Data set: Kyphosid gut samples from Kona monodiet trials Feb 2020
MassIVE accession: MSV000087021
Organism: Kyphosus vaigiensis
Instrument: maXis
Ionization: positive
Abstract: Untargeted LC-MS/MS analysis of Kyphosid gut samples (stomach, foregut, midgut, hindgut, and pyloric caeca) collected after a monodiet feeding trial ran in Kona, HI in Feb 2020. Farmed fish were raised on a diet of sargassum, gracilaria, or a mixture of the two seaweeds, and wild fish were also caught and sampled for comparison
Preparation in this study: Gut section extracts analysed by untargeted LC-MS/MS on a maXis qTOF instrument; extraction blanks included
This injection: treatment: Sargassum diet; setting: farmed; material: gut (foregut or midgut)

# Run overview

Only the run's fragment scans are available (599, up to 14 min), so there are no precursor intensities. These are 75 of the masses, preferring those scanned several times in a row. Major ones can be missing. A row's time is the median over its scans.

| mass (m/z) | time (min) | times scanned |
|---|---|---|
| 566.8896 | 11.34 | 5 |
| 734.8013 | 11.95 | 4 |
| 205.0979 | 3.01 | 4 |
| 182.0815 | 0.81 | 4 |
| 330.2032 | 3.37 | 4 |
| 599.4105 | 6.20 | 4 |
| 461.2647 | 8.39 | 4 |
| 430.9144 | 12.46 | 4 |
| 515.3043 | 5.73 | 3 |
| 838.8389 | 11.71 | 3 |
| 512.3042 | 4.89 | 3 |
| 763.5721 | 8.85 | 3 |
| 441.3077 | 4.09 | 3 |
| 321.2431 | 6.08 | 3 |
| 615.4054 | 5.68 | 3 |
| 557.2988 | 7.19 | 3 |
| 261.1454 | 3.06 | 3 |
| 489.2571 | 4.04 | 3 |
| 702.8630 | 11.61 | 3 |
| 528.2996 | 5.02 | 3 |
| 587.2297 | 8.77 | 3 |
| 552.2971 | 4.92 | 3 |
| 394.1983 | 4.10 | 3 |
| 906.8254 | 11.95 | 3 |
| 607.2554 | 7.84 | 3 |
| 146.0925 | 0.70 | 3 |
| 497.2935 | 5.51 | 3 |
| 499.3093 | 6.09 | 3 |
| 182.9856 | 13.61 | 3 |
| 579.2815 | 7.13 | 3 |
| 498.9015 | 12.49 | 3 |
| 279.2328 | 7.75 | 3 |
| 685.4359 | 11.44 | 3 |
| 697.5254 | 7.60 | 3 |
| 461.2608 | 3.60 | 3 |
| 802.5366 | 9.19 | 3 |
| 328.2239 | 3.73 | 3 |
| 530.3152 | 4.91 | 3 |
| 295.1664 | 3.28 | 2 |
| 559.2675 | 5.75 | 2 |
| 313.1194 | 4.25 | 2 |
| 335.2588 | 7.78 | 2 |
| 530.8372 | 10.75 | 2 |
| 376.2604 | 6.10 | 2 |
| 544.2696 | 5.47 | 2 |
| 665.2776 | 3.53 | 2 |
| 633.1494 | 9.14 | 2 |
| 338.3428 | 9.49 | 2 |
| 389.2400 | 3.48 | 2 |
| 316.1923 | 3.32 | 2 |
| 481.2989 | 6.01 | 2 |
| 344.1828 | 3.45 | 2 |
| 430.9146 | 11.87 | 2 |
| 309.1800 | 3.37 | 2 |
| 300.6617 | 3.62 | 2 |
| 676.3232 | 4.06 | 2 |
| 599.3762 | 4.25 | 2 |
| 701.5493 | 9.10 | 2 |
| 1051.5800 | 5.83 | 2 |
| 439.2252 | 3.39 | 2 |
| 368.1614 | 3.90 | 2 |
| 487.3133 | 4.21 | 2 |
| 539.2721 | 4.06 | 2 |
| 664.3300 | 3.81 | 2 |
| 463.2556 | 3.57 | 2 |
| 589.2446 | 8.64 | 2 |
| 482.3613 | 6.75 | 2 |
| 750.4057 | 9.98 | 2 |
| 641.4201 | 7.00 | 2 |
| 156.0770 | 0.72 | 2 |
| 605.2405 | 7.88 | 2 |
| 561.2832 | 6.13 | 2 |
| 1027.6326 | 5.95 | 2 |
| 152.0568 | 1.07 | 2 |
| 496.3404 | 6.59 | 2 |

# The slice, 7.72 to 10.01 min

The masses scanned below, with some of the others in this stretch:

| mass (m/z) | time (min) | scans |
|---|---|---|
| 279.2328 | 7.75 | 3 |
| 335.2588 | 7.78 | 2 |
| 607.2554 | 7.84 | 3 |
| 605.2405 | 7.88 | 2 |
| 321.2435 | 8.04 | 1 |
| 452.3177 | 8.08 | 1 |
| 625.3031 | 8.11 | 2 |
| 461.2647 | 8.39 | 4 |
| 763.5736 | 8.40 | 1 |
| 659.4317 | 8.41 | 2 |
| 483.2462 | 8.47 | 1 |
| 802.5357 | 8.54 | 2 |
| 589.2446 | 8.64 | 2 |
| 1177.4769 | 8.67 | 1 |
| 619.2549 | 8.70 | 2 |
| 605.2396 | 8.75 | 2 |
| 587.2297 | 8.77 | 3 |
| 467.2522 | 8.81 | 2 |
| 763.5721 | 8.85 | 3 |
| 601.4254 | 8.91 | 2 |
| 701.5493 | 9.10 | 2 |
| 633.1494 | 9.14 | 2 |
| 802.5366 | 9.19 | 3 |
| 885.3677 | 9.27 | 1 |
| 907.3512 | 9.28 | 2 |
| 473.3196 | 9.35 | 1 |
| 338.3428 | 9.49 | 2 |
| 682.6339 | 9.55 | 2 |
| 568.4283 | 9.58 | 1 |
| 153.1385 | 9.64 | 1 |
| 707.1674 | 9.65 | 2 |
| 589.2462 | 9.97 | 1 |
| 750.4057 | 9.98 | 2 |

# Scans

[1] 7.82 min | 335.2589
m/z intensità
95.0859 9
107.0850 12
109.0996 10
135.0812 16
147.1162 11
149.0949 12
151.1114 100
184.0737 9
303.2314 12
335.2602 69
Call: Mass differences fit CH4O to 303.2314. Ranked ion formulas (unconfirmed): C21H35O3+ 0.65. Under C21H35O3+: assigned product ions: 151.1114 C10H15O+, 135.0812 C9H11O+. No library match.

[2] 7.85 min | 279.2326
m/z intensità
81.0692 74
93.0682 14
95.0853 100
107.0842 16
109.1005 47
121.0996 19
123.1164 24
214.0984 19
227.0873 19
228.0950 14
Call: Fragment formulas: 123.1164 C9H15+, 109.1005 C8H13+, 95.0853 C7H11+, 81.0692 C6H9+. Probably FA 18:3, C18H30O2, as [M+H]+. Confidence 0.80.

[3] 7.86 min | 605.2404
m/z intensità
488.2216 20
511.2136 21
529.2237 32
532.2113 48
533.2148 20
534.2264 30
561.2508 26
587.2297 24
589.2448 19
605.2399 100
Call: Assigned product ions: 534.2264 C34H32NO5+, 532.2113 C34H30NO5+, 529.2237 C33H29N4O3+. C35H33N4O6+; most likely C35H32N4O6 as [M+H]+. No structure assigned. Confidence 0.75.
Structure candidates for C35H32N4O6 [M+H]+, most likely first: C=Cc1c(C)c2cc3nc(c4c5[nH]c(cc6nc(cc1[nH]2)C(C)=C6CC)c(C)c5C(=O)C4(O)C(=O)OC)C(C=CC(=O)O)=C3C: 16% | C=CC1=C(C)C2=CC3=NC(=CC4=NC(=CC5=NC(=CC1=N2)C(C)=C5CCC(=O)O)C(CCC(=O)O)=C4C)C(C)=C3C=CC(=O)O (in silico): 8% | none of these: 76%

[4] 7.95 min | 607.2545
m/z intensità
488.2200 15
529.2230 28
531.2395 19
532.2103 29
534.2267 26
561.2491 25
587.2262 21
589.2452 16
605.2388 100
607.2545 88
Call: Assigned product ions: 589.2452 C35H33N4O5+, 561.2491 C34H33N4O4+, 534.2267 C34H32NO5+, 532.2103 C34H30NO5+, 531.2395 C33H31N4O3+, 529.2230 C33H29N4O3+. C35H35N4O6+; most likely C35H34N4O6 as [M+H]+. No structure assigned. Confidence 0.98.
Structure candidates for C35H34N4O6 [M+H]+, most likely first: C=Cc1c(C)c2cc3nc(cc4[nH]c(cc5nc(cc1[nH]2)C(C)=C5CCC(=O)O)c(C)c4C=CC(=O)O)C(CCC(=O)O)=C3C: 29% | C=CC1=C(C)C2=NC1=CC1=NC(=CC3=NC(=C(CC(=O)OC)C4=NC(=C2)C(C)=C4CCC(=O)O)C(C(=O)O)=C3C)C(CC)=C1C (in silico): 5% | none of these: 66%

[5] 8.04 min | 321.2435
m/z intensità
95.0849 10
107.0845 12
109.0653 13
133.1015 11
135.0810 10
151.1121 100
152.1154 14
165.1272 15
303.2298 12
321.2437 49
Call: The ion is C20H33O3+. A better scan would help confirm this. Confidence 0.98.

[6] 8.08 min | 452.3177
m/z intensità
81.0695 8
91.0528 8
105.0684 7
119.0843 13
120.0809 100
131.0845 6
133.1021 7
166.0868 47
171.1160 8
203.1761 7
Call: Tentatively the lipid FA 20:4 amide of phenylalanine (C29H41NO3, [M+H]+). Confidence 0.70.

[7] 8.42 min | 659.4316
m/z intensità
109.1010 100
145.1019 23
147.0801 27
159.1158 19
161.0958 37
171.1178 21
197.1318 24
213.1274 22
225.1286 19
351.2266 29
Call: Likely Fucoxanthin, CC(=O)OC1CC(C)(C)C(=C=CC(C)=CC=CC(C)=CC=CC=C(C)C=CC=C(C)C(=O)CC23OC2(C)CC(O)CC3(C)C)C(C)(O)C1 (C42H58O6, [M+H]+). Confidence 0.83. Likely class: Prenol lipids.
Structure candidates for C42H58O6 [M+H]+, most likely first: Fucoxanthin, CC(=O)OC1CC(C)(C)C(=C=CC(C)=CC=CC(C)=CC=CC=C(C)C=CC=C(C)C(=O)CC23OC2(C)CC(O)CC3(C)C)C(C)(O)C1: 83% | none of these: 17%

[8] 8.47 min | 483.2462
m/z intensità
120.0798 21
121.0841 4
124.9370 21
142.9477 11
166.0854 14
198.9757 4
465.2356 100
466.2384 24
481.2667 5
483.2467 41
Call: Low-mass fragments fit 120.0798 C8H10N+. Often a marker: 120.0798 (phenylalanine immonium); isomers are possible. Ranked ion formulas (unconfirmed): C22H35N4O8+ 0.26. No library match.

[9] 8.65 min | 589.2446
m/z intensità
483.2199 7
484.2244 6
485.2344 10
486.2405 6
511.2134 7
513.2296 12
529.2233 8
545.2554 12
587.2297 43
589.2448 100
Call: Mass differences fit C2H4O2 to 529.2233. Peaks explained: 545.2554 C34H33N4O3+, 529.2233 C33H29N4O3+. Ion formula probably C35H33N4O5+.

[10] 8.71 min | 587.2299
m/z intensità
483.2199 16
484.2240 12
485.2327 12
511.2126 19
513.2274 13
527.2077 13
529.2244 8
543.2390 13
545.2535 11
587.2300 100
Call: Mass differences fit CO2 to 543.2390, C2H4O2 to 527.2077, C2H2O3 to 513.2274. Formula: undetermined. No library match.

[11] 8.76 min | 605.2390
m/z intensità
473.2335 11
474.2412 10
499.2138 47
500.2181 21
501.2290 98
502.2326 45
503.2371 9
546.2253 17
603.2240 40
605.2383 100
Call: Ion formula probably C35H33N4O6+. Confidence 0.54.
Structure candidates for C35H32N4O6 [M+H]+, most likely first: C=Cc1c(C)c2cc3nc(c4c5[nH]c(cc6nc(cc1[nH]2)C(C)=C6CC)c(C)c5C(=O)C4(O)C(=O)OC)C(C=CC(=O)O)=C3C: 42% | none of these: 58%

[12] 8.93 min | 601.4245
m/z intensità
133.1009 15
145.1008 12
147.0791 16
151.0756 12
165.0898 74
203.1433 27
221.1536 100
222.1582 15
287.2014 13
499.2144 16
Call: Ion formula probably C40H57O4+. A better scan would help confirm this. Confidence 0.86.

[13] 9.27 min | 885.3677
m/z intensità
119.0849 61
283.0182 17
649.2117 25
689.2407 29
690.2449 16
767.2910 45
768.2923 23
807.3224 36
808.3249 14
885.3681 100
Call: Peaks explained: 807.3224 C47H53O8P2+, 689.2407 C38H43O8P2+, 119.0849 C9H11+. Tentatively CC(C)(c1ccccc1)c1ccc(OP2(=O)OCC3(CO2)COP(=O)(Oc2ccc(C(C)(C)c4ccccc4)cc2C(C)(C)c2ccccc2)OC3)c(C(C)(C)c2ccccc2)c1 (C53H58O8P2, [M+H]+). Confidence 0.53.
Structure candidates for C53H58O8P2 [M+H]+, most likely first: CC(C)(c1ccccc1)c1ccc(OP2(=O)OCC3(CO2)COP(=O)(Oc2ccc(C(C)(C)c4ccccc4)cc2C(C)(C)c2ccccc2)OC3)c(C(C)(C)c2ccccc2)c1: 53% | none of these: 47%

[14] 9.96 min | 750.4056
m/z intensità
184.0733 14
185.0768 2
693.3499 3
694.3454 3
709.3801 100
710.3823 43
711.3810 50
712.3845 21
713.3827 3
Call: Ranked ion formulas (unconfirmed): C37H61NNaO13+ 0.39. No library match.

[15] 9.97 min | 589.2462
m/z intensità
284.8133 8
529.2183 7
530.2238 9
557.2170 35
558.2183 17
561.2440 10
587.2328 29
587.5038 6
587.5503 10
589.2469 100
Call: Mass differences fit CH4O to 557.2170. Formula: undetermined. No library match.

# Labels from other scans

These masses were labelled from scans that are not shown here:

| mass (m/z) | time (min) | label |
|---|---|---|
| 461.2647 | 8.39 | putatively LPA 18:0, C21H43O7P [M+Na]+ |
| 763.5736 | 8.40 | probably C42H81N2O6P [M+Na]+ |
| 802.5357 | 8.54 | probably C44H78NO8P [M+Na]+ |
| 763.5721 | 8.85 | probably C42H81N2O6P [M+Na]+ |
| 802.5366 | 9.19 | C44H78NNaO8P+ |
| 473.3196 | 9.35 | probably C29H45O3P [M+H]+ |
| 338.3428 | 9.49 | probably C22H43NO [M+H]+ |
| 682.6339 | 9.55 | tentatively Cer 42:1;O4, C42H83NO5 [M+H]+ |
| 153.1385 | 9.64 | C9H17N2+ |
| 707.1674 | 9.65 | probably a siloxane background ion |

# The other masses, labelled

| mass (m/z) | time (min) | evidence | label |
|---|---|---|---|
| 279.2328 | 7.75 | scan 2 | likely FA 18:3, C18H30O2 [M+H]+ |
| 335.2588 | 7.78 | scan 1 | not assigned |
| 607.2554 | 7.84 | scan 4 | probably C35H34N4O6 [M+H]+ |
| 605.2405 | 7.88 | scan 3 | probably C35H32N4O6 [M+H]+ |
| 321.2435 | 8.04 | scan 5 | probably C20H33O3+ |
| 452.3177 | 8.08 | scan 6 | tentatively FA 20:4 amide of phenylalanine, C29H41NO3 [M+H]+ |
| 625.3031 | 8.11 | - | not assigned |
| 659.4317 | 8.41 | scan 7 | likely Fucoxanthin, C42H58O6 [M+H]+ |
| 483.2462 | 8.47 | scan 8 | not assigned |
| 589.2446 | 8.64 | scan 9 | tentatively C35H33N4O5+ |
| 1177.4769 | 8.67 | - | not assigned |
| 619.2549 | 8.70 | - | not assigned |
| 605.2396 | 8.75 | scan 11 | tentatively C35H33N4O6+ |
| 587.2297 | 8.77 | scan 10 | not assigned |
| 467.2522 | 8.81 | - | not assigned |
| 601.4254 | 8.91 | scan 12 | tentatively C40H57O4+ |
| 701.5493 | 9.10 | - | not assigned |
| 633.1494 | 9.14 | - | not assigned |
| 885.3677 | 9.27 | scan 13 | tentatively CC(C)(c1ccccc1)c1ccc(OP2(=O)OCC3(CO2)COP(=O)(Oc2ccc(C(C)(C)c4ccccc4)cc2C(C)(C)c2ccccc2)OC3)c(C(C)(C)c2ccccc2)c1, C53H58O8P2 [M+H]+, usually a lab contaminant |
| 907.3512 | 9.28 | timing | probably [M+Na]+ of the molecule that gives 885.3677 (C53H58O8P2), usually a lab contaminant |
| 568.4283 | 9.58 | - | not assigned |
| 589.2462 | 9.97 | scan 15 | not assigned |
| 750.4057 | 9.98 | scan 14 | not assigned |

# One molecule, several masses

- At 9.27 min, 2 masses probably come from one molecule, tentatively CC(C)(c1ccccc1)c1ccc(OP2(=O)OCC3(CO2)COP(=O)(Oc2ccc(C(C)(C)c4ccccc4)cc2C(C)(C)c2ccccc2)OC3)c(C(C)(C)c2ccccc2)c1 (C53H58O8P2), usually a lab contaminant: 885.3677 [M+H]+ and 907.3512 [M+Na]+.